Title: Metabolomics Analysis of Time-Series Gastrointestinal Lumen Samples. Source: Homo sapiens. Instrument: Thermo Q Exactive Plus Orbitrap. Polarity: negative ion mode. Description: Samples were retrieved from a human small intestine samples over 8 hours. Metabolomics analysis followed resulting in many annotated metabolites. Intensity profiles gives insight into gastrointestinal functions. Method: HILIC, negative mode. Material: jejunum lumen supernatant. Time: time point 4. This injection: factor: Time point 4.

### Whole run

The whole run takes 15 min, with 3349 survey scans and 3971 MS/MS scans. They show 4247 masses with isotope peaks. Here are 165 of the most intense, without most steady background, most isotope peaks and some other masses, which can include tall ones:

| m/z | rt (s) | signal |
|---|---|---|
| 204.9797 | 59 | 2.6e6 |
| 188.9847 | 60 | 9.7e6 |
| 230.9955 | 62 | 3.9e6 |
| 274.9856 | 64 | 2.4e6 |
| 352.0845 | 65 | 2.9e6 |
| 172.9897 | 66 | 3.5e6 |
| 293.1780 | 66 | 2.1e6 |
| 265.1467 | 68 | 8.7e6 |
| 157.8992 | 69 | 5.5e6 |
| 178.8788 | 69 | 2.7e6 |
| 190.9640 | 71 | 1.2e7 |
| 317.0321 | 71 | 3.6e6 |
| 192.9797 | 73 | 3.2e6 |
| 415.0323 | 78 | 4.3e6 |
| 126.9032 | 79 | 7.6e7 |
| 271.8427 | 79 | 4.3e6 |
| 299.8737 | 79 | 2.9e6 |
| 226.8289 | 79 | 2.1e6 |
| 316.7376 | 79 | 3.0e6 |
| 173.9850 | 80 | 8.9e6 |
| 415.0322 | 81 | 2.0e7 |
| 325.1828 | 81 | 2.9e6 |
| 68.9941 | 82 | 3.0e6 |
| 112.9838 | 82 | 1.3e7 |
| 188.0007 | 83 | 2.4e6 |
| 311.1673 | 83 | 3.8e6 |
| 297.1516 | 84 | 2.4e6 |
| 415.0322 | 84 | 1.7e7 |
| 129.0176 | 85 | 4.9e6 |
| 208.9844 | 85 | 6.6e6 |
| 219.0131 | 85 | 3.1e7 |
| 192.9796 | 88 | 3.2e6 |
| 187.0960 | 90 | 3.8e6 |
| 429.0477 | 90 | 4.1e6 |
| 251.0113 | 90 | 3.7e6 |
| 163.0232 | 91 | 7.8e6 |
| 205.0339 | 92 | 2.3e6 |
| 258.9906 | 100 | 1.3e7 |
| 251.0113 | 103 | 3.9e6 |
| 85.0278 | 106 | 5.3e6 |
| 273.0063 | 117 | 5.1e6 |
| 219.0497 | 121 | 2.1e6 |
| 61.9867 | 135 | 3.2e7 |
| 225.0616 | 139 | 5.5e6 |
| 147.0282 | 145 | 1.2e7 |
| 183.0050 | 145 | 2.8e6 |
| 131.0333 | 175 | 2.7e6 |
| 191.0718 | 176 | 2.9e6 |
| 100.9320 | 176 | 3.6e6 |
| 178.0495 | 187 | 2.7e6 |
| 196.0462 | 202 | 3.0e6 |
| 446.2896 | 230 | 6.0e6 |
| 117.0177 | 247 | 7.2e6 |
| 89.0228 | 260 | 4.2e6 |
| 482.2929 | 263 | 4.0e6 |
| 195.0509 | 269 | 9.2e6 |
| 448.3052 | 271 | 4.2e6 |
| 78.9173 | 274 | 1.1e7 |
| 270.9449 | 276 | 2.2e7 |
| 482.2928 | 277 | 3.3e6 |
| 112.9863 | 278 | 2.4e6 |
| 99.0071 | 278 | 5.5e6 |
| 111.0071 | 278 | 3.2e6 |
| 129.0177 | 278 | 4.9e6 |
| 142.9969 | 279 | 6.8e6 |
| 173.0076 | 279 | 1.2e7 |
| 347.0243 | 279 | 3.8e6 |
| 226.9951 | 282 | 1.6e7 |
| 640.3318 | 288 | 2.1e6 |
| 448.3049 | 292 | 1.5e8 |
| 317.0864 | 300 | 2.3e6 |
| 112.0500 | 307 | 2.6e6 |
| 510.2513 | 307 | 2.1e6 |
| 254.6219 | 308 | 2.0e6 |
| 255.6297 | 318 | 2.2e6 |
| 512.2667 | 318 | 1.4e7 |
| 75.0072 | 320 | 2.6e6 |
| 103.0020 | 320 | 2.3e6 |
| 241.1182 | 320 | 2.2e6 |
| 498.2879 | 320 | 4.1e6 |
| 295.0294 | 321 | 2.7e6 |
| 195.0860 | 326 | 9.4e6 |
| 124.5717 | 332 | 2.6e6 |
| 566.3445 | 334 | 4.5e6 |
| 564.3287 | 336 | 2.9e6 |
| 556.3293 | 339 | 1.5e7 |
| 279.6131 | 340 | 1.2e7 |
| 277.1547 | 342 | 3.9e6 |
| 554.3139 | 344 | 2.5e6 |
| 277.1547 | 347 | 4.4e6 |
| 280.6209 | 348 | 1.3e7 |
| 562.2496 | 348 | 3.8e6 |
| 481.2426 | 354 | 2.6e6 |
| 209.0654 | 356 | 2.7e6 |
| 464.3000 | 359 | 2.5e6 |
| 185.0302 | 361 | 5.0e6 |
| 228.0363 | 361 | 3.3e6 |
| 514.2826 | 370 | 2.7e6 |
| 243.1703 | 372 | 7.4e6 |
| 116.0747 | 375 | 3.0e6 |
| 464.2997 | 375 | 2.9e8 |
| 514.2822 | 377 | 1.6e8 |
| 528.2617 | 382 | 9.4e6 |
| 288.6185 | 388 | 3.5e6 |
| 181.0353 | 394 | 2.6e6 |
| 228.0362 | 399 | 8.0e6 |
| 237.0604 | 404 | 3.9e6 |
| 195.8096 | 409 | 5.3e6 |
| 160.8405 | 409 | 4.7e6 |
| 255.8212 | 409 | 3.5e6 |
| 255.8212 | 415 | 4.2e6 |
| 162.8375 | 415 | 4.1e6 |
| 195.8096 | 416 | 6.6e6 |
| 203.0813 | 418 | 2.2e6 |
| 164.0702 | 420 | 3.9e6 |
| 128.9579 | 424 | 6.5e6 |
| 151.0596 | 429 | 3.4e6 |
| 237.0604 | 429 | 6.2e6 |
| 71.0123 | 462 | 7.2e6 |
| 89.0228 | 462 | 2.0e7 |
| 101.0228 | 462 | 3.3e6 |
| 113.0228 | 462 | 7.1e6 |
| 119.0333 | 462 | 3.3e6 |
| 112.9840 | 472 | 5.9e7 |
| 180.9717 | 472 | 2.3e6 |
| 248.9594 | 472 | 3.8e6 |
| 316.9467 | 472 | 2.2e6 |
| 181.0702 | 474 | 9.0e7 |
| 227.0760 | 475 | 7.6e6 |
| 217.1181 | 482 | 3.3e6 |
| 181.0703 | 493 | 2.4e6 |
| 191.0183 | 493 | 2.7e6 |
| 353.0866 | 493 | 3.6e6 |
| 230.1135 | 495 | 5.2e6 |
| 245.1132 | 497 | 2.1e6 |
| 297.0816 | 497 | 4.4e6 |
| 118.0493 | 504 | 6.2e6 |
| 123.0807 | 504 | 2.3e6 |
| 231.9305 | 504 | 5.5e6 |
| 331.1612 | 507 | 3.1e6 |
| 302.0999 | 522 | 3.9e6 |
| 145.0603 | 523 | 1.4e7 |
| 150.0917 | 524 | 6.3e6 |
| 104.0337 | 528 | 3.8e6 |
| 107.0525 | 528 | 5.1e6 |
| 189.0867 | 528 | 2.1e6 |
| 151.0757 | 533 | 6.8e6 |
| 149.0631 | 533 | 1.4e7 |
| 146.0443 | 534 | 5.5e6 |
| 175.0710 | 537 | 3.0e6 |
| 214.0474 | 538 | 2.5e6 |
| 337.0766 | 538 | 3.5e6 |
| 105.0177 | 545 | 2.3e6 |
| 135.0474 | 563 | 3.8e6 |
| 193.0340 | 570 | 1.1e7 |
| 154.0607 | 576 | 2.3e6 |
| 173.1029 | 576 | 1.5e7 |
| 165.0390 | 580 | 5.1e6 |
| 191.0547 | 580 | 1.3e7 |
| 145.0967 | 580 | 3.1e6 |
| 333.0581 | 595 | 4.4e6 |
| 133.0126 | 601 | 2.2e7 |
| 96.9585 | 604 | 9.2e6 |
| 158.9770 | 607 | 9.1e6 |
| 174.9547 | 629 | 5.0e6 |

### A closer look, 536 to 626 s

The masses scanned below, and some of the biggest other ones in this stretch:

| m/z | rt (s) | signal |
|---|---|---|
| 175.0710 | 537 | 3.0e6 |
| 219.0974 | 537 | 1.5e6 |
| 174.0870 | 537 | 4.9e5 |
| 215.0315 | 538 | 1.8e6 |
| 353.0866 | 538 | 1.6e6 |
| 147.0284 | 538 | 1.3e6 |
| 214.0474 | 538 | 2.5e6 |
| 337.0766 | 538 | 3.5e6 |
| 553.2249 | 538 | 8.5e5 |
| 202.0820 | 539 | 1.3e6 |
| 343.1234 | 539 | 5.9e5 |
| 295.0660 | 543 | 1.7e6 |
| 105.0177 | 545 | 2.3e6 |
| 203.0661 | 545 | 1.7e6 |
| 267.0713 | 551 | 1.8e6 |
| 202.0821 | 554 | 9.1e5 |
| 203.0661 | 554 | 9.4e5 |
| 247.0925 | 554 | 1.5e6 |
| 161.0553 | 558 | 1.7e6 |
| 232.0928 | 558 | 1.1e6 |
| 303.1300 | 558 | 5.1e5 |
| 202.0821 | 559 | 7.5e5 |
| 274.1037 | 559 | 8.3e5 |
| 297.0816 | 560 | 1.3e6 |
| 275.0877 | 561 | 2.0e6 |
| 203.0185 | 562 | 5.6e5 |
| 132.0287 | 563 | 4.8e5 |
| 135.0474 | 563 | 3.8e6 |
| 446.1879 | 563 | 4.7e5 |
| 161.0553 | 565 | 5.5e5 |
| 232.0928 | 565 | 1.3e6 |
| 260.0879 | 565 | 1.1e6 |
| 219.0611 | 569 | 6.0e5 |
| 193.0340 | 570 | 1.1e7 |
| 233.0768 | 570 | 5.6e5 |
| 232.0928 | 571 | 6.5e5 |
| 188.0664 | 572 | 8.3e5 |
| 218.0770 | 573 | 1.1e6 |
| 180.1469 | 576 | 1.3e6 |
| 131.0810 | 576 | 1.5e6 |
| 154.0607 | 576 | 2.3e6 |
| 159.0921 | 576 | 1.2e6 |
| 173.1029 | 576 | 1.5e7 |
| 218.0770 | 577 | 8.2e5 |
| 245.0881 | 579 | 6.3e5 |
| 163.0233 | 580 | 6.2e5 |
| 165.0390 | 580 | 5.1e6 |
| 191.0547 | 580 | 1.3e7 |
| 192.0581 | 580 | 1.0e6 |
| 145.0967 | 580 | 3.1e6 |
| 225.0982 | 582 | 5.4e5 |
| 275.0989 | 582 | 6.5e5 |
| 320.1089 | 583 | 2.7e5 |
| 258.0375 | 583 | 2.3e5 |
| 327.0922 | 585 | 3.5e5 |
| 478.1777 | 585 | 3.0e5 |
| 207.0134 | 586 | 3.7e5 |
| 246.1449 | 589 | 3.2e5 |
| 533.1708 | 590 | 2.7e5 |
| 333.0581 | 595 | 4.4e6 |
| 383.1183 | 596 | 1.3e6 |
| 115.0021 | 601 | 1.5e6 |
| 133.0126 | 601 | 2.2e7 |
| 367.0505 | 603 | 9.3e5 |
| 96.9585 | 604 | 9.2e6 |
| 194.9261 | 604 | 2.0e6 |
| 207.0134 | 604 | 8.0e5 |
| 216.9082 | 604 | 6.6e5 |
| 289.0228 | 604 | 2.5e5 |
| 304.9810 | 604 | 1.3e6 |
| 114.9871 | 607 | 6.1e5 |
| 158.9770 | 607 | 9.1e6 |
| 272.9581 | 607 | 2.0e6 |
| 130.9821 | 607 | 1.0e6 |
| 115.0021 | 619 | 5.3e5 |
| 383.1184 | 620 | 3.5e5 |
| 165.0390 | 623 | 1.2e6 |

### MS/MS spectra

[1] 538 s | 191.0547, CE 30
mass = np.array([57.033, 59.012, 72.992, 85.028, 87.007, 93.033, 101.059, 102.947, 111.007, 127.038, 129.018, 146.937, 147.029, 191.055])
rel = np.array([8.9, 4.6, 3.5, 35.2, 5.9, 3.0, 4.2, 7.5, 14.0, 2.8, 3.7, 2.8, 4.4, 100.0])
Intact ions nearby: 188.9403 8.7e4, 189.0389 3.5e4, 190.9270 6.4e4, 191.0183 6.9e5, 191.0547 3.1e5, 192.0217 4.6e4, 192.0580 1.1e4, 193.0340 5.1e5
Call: [M-H]- of C7H12O6, probably Quinic acid, O=C(O)C1(O)CC(O)C(O)C(O)C1. Confidence 0.80. The spectrum may be mixed.
Peak formulas, by exact mass: 57.033 C3H5O-; 59.012 C2H3O2- acetate or sugar cross-ring ion; 72.992 C2HO3-; 85.028 C4H5O2-; 87.007 C3H3O3-; 93.033 C6H5O-; 101.059 C5H9O2- loss of C2H2O4; 111.007 C5H3O3-; 127.038 C6H7O3- loss of CH2O2 + H2O; 129.018 C5H5O4- loss of C2H6O2; 147.029 C5H7O5- loss of C2H4O; 191.055 C7H11O6- (precursor)
Structure candidates for C7H12O6 [M-H]-, most likely first: Quinic acid, O=C(O)C1(O)CC(O)C(O)C(O)C1, p=80%; other, p=20%

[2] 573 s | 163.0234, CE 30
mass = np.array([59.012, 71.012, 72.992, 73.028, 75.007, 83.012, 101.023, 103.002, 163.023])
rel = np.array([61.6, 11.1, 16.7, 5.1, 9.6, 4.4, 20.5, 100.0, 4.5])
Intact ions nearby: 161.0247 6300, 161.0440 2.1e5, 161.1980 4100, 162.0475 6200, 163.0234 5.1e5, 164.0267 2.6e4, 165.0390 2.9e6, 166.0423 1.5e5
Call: Level 3: related to the [M-H]- ion of Ascorbic acid, O=C1OC(C(O)CO)C(O)=C1O, with -C (-12.0000 Da). That gives C5H8O6 ([M-H]-). Treat the relationship as a lead only.
Peak formulas, by exact mass: 59.012 C2H3O2-; 71.012 C3H3O2- loss of C2H4O4; 72.992 C2HO3- loss of C3H6O3; 73.028 C3H5O2- loss of C2H2O4; 75.007 C2H3O3- loss of C3H4O3; 83.012 C4H3O2- loss of CH4O4; 101.023 C4H5O3- loss of CH2O3; 103.002 C3H3O4- loss of C2H4O2; 163.023 C5H7O6- (precursor)

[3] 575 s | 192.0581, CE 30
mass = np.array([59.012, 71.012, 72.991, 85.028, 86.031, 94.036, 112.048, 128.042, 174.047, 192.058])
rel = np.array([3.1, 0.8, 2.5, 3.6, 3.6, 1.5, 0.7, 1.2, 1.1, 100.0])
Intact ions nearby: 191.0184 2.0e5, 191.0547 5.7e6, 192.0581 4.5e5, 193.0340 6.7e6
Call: Composition C7H11O6-; not identified further. Confidence 0.97. Class: Organooxygen compounds. The selected precursor is its M+1 isotope peak.

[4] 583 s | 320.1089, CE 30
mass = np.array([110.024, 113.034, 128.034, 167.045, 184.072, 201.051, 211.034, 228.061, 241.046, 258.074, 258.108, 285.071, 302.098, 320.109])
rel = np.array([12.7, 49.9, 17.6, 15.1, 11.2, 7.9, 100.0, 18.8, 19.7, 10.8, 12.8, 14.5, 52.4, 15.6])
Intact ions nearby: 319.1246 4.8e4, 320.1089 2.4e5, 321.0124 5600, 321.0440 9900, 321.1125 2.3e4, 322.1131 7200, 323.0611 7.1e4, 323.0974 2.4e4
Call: C11H18N3O8-; most likely C11H19N3O8 as [M-H]-. No structure assigned. Confidence 0.98.
Peak formulas, by exact mass: 110.024 C5H4NO2-; 113.034 C4H5N2O2-; 128.034 C5H6NO3-; 167.045 C7H7N2O3-; 184.072 C7H10N3O3-; 201.051 C7H9N2O5-; 211.034 C8H7N2O5-; 228.061 C8H10N3O5- loss of C3H8O3; 241.046 C9H9N2O6-; 258.108 C10H16N3O5- loss of CH2O3; 285.071 C11H13N2O7- loss of H2O + NH3; 302.098 C11H16N3O7- loss of H2O; 320.109 C11H18N3O8- (precursor)
Structure candidates for C11H19N3O8 [M-H]-, most likely first: Asp-Thr-Ser, CC(O)C(NC(=O)C(N)CC(=O)O)C(=O)NC(CO)C(=O)O, p=17%; Asp-Ser-Thr, CC(O)C(NC(=O)C(CO)NC(=O)C(N)CC(=O)O)C(=O)O, p=11%; other, p=72%

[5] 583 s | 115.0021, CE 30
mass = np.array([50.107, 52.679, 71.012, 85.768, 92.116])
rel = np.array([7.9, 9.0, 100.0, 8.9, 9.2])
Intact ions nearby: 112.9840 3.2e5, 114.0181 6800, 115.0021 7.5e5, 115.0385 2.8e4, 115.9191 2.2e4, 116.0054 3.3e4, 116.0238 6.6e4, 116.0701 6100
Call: C4H3O4-; most likely C4H4O4 as [M-H]-. No structure assigned. A better scan would help confirm this. Confidence 0.84.
Peak formulas, by exact mass: 71.012 C3H3O2- loss of CO2
Structure candidates for C4H4O4 [M-H]-, most likely first: Fumaric acid, O=C(O)C=CC(=O)O, p=33%; 2-oxooxetane-3-carboxylic acid, O=C(O)C1COC1=O, p=5%; 3-hydroxy-4-oxobut-2-enoic acid, O=CC(O)=CC(=O)O, p=3%; other, p=59%

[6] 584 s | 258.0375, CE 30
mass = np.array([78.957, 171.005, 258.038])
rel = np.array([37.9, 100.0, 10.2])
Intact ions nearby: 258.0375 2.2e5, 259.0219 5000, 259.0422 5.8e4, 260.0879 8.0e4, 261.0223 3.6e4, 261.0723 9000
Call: No confident formula. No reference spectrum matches.

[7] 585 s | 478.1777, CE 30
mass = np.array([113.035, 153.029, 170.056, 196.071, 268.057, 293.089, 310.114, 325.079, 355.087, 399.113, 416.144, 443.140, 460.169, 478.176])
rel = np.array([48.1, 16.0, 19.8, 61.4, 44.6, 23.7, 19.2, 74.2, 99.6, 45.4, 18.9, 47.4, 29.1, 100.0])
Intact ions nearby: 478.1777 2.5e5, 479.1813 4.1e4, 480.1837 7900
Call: Neutral losses: H2O + NH3 to 443.140. Candidate ion formulas, none certain: C22H28N3O9-, score 0.10. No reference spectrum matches.

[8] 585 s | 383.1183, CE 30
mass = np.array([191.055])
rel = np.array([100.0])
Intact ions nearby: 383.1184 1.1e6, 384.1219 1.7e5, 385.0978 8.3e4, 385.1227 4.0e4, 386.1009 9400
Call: Composition C14H23O12-; not identified further. A better scan would help confirm this. Confidence 0.95.
Peak formulas, by exact mass: 191.055 C7H11O6-

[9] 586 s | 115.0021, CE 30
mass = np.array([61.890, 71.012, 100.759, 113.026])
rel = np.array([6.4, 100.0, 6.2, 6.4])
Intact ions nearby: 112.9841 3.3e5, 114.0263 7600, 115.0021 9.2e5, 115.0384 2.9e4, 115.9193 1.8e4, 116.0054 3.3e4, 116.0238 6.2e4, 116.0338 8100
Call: C4H3O4-; most likely C4H4O4 as [M-H]-. No structure assigned. A better scan would help confirm this. Confidence 0.84.
Peak formulas, by exact mass: 71.012 C3H3O2- loss of CO2
Structure candidates for C4H4O4 [M-H]-, most likely first: Fumaric acid, O=C(O)C=CC(=O)O, p=33%; 2-oxooxetane-3-carboxylic acid, O=C(O)C1COC1=O, p=5%; 3-hydroxy-4-oxobut-2-enoic acid, O=CC(O)=CC(=O)O, p=3%; other, p=59%

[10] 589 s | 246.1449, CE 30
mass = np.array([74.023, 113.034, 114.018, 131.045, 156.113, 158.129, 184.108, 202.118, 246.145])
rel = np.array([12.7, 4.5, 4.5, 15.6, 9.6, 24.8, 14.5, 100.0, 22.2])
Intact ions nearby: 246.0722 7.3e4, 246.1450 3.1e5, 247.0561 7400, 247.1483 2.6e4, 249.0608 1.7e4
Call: [M-H]- of C10H21N3O4; probably Lysyl threonine, CC(O)C(NC(=O)C(N)CCCCN)C(=O)O or a near isomer. Confidence 0.71.
Peak formulas, by exact mass: 74.023 C2H4NO2-; 113.034 C4H5N2O2-; 114.018 C4H4NO3-; 131.045 C4H7N2O3-; 156.113 C7H14N3O- loss of C3H6O3; 158.129 C7H16N3O- loss of C3H4O3; 184.108 C8H14N3O2- loss of C2H6O2; 202.118 C8H16N3O3- loss of C2H4O; 246.145 C10H20N3O4- (precursor)

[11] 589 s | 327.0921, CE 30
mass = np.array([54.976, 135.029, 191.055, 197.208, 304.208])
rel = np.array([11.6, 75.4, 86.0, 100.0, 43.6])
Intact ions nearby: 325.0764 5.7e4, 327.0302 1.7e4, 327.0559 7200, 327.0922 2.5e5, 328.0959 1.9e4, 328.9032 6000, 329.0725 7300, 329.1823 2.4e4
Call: Best ion formula, uncertain: C11H19O11-. Confidence 0.51.
Peak formulas, by exact mass: 135.029 C4H7O5-; 191.055 C7H11O6-

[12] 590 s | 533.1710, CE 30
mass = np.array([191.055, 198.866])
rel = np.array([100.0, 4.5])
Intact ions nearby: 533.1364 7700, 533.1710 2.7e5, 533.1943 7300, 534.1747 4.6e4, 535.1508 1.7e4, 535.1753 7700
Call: Best ion formula, uncertain: C19H33O17-. Confidence 0.64.
Peak formulas, by exact mass: 191.055 C7H11O6-

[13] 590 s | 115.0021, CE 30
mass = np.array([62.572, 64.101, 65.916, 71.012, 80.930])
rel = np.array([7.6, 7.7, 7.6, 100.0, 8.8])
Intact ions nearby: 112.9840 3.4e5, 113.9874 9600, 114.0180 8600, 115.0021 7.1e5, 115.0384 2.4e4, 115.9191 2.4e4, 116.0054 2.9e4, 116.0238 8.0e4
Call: C4H3O4-; most likely C4H4O4 as [M-H]-. No structure assigned. A better scan would help confirm this. Confidence 0.76.
Peak formulas, by exact mass: 71.012 C3H3O2- loss of CO2
Structure candidates for C4H4O4 [M-H]-, most likely first: Fumaric acid, O=C(O)C=CC(=O)O, p=33%; 3-hydroxy-4-oxobut-2-enoic acid, O=CC(O)=CC(=O)O, p=3%; other, p=64%

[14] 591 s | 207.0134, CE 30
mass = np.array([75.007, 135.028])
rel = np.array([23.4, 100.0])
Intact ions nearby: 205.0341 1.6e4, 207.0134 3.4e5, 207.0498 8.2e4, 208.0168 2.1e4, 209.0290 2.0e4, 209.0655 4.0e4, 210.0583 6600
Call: C6H7O8-; most likely C6H8O8 as [M-H]-. No structure assigned. Confidence 0.99.
Peak formulas, by exact mass: 75.007 C2H3O3-; 135.028 C4H7O5- loss of C2O3
Structure candidates for C6H8O8 [M-H]-, most likely first: 3,4-dihydroxy-2-oxalooxybutanoic acid, O=C(O)C(=O)OC(C(=O)O)C(O)CO, p=39%; other, p=61%

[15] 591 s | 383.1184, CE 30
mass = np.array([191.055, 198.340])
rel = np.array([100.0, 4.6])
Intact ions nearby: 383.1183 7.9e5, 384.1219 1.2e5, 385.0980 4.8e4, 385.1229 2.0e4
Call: Best ion formula, uncertain: C14H23O12-. A better scan would help confirm this. Confidence 0.85.
Peak formulas, by exact mass: 191.055 C7H11O6-

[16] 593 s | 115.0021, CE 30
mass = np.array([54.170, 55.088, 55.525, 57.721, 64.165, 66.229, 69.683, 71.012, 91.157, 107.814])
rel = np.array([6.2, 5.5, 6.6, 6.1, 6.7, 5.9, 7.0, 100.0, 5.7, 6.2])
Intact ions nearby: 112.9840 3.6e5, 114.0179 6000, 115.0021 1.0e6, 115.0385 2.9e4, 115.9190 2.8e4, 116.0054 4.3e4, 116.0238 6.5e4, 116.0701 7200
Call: C4H3O4-; most likely C4H4O4 as [M-H]-. No structure assigned. A better scan would help confirm this. Confidence 0.76.
Peak formulas, by exact mass: 71.012 C3H3O2- loss of CO2
Structure candidates for C4H4O4 [M-H]-, most likely first: Fumaric acid, O=C(O)C=CC(=O)O, p=33%; 3-hydroxy-4-oxobut-2-enoic acid, O=CC(O)=CC(=O)O, p=3%; other, p=64%

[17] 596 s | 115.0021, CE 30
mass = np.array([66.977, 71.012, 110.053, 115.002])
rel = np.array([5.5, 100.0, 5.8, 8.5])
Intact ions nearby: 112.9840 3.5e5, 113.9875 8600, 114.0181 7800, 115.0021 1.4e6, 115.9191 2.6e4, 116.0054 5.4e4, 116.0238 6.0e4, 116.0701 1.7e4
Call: C4H3O4-; most likely C4H4O4 as [M-H]-. No structure assigned. A better scan would help confirm this. Confidence 0.76.
Peak formulas, by exact mass: 71.012 C3H3O2- loss of CO2; 115.002 C4H3O4- (precursor)
Structure candidates for C4H4O4 [M-H]-, most likely first: Fumaric acid, O=C(O)C=CC(=O)O, p=33%; 3-hydroxy-4-oxobut-2-enoic acid, O=CC(O)=CC(=O)O, p=3%; other, p=64%

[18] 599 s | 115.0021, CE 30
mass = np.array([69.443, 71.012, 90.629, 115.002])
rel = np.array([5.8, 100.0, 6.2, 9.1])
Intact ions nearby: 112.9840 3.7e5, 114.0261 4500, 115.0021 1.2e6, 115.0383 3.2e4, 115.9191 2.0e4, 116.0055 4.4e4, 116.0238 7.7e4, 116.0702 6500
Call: Tentatively Malic acid, O=C(O)CC(O)C(=O)O (C4H6O5, [M-H-H2O]-). This ion alone may not settle the call. Confidence 0.64.
Peak formulas, by exact mass: 71.012 C3H3O2- loss of CO2; 115.002 C4H3O4- (precursor)

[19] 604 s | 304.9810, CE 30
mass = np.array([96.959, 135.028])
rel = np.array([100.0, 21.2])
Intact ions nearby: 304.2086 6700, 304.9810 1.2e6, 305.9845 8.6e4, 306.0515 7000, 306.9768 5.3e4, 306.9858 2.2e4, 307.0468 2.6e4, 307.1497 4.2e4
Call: Reads as inorganic or metal-containing ion. Confidence 0.80.

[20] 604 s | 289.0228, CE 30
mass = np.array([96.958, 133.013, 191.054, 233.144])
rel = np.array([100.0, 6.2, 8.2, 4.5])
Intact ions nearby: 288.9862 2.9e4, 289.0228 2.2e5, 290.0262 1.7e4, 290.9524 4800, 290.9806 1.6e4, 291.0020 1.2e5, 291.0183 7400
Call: Candidate ion formulas, none certain: C7H13O10S-, score 0.41; C8H9N4O6S-, score 0.32. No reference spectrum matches.

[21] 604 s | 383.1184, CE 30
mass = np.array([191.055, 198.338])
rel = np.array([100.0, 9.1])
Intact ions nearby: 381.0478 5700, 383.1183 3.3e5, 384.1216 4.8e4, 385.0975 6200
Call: Best ion formula, uncertain: C14H23O12-. Confidence 0.64.
Peak formulas, by exact mass: 191.055 C7H11O6-

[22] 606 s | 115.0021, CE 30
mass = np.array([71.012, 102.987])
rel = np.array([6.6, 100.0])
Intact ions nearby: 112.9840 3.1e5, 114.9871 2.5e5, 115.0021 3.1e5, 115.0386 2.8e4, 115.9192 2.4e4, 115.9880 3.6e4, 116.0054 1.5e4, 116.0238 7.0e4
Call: Best ion formula, uncertain: C4H3O4-. This ion alone may not settle the call. Some main peaks are unassigned, so the spectrum may be mixed.

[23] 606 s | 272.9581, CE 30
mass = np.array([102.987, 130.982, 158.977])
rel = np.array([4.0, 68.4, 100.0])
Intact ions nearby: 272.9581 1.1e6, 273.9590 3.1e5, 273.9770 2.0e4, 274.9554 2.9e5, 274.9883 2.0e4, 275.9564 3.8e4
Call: Reads as inorganic or metal-containing ion. Confidence 0.80.

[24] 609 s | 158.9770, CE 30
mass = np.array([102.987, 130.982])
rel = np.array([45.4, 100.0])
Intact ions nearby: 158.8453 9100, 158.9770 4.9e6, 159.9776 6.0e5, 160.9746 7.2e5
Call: Likely magnesium adduct ion: MgC3H3O6-. Confidence 0.86.

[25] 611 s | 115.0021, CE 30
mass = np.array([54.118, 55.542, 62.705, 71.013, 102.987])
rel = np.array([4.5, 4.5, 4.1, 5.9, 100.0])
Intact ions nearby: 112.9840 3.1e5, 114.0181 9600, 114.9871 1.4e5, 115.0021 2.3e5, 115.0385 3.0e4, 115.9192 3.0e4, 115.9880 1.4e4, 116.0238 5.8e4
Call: Composition C4H3O4-; not identified further. A better scan would help confirm this. Some main peaks are unassigned, so the spectrum may be mixed.

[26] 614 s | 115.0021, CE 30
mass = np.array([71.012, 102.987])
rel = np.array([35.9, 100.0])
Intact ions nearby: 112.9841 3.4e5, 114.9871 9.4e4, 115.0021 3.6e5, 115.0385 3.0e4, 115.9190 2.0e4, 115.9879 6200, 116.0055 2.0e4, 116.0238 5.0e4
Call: Best ion formula, uncertain: C4H3O4-. A better scan would help confirm this. Some main peaks are unassigned, so the spectrum may be mixed.

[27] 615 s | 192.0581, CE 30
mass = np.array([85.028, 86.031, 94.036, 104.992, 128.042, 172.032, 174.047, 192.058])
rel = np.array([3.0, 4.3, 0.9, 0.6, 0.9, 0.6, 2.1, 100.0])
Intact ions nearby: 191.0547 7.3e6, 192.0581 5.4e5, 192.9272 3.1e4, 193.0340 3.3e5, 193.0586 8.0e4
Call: Composition C7H11O6-; not identified further. The selected precursor is its M+1 isotope peak.

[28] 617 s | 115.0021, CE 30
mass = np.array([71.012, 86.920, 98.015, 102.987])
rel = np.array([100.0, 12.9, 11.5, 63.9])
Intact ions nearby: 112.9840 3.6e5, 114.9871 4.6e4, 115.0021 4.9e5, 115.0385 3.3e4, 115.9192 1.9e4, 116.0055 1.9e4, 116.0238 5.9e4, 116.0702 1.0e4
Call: C4H3O4-; most likely C4H4O4 as [M-H]-. No structure assigned. A better scan would help confirm this. Confidence 0.77.
Peak formulas, by exact mass: 71.012 C3H3O2- loss of CO2
Structure candidates for C4H4O4 [M-H]-, most likely first: Fumaric acid, O=C(O)C=CC(=O)O, p=33%; other, p=67%

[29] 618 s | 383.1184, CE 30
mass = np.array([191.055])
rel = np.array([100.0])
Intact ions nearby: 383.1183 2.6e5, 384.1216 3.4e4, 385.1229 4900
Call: Best ion formula, uncertain: C14H23O12-. Confidence 0.62.
Peak formulas, by exact mass: 191.055 C7H11O6-

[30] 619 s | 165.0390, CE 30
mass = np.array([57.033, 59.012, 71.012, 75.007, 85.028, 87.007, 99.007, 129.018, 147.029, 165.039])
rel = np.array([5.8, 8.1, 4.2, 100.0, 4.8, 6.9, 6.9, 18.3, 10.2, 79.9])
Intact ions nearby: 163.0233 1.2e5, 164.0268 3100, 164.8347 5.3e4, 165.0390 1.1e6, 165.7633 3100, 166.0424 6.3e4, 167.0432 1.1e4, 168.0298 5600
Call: [M-H]- of C5H10O6, probably Xylonic acid, O=C(O)C(O)C(O)C(O)CO. Confidence 0.78.
Peak formulas, by exact mass: 57.033 C3H5O-; 59.012 C2H3O2- acetate or sugar cross-ring ion; 71.012 C3H3O2- loss of C2H6O4; 75.007 C2H3O3- loss of C3H6O3; 85.028 C4H5O2- loss of CH4O4; 87.007 C3H3O3- loss of C2H6O3; 99.007 C4H3O3-; 129.018 C5H5O4- loss of 2 H2O; 147.029 C5H7O5- loss of H2O; 165.039 C5H9O6- (precursor)
Structure candidates for C5H10O6 [M-H]-, most likely first: Xylonic acid, O=C(O)C(O)C(O)C(O)CO, p=78%; other, p=22%

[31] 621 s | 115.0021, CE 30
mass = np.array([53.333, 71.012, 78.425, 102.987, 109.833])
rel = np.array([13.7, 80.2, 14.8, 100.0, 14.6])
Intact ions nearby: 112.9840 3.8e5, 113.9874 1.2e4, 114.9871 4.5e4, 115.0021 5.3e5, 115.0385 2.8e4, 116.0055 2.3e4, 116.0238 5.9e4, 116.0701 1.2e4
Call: Best ion formula, uncertain: C4H3O4-. A better scan would help confirm this. Some main peaks are unassigned, so the spectrum may be mixed.

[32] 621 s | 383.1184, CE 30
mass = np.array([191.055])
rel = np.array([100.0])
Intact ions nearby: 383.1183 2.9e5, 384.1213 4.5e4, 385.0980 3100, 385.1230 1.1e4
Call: Best ion formula, uncertain: C14H23O12-. A better scan would help confirm this. Confidence 0.81.
Peak formulas, by exact mass: 191.055 C7H11O6-

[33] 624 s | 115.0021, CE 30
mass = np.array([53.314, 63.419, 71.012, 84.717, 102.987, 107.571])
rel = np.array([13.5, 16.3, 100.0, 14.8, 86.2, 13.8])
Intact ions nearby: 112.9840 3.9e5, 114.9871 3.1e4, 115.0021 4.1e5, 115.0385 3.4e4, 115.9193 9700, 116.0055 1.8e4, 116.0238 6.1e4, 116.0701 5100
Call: Best ion formula, uncertain: C4H3O4-. A better scan would help confirm this. Some main peaks are unassigned, so the spectrum may be mixed.

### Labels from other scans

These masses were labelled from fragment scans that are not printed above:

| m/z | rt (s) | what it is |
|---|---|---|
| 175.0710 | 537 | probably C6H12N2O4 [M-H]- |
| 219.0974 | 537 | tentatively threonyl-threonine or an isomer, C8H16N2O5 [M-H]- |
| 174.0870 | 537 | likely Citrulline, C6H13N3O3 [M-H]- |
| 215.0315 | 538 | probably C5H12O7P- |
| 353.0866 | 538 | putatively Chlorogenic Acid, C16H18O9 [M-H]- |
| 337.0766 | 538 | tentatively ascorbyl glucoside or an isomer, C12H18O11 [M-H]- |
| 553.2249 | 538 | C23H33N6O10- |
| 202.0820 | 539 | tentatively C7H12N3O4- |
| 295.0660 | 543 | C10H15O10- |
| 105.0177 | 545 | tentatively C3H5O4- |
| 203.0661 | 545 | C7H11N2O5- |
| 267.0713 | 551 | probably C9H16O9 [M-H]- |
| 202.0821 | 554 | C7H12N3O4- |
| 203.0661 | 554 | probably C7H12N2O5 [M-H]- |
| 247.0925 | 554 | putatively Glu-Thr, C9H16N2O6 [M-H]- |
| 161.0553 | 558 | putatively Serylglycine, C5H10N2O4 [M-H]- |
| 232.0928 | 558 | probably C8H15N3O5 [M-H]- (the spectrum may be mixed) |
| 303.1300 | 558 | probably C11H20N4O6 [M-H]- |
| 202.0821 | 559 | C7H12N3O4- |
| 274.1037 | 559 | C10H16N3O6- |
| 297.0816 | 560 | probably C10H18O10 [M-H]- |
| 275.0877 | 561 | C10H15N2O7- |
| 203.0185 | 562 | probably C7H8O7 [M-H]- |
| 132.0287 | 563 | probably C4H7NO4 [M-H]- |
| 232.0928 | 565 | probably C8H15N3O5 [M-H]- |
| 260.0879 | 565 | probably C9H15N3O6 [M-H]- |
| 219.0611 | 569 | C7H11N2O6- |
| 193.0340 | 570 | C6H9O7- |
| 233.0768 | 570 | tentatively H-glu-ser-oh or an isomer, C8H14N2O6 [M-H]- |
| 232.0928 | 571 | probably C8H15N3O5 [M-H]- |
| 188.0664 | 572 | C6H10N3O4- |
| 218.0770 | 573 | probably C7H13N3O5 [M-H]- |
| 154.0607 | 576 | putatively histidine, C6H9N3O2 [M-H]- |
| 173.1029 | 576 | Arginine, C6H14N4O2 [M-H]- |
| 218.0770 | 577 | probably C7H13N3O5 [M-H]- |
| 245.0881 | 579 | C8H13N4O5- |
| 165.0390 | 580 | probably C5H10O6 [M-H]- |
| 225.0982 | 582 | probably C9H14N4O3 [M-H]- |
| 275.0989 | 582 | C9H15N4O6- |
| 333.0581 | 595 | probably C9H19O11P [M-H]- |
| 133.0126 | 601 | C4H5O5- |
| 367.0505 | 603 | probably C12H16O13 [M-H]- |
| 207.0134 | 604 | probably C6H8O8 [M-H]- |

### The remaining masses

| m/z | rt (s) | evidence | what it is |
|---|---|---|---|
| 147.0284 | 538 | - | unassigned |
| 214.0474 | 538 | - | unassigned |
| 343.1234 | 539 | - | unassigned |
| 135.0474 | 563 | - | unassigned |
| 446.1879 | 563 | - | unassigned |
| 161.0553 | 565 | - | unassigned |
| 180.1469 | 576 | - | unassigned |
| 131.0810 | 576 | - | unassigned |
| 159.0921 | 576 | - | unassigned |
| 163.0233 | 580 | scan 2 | probably C5H8O6 [M-H]- |
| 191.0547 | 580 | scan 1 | likely Quinic acid, C7H12O6 [M-H]- (the spectrum may be mixed) |
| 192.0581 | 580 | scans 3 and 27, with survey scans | probably an isotope peak of 191.0547 |
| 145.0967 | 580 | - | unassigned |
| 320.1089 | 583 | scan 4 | probably C11H19N3O8 [M-H]- |
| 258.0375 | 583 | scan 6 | unassigned |
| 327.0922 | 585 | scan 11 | tentatively C11H19O11- |
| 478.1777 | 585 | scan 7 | unassigned |
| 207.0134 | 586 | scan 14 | probably C6H8O8 [M-H]- |
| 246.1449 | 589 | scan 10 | likely Lysyl threonine or an isomer, C10H21N3O4 [M-H]- |
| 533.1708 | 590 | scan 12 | tentatively C19H33O17- |
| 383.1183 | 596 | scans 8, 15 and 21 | probably C14H23O12- |
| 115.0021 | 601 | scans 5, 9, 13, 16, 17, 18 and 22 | tentatively Malic acid, C4H6O5 [M-H-H2O]- |
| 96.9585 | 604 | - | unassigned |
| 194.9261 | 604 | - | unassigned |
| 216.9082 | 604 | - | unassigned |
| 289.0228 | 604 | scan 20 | unassigned |
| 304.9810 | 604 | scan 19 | probably an inorganic or metal-containing ion |
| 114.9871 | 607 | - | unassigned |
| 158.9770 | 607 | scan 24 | probably a magnesium adduct ion |
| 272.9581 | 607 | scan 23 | probably an inorganic or metal-containing ion |
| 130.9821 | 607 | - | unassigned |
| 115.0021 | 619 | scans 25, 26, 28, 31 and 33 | probably C4H4O4 [M-H]- |
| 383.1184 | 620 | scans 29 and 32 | tentatively C14H23O12- |
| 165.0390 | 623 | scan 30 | likely Xylonic acid, C5H10O6 [M-H]- |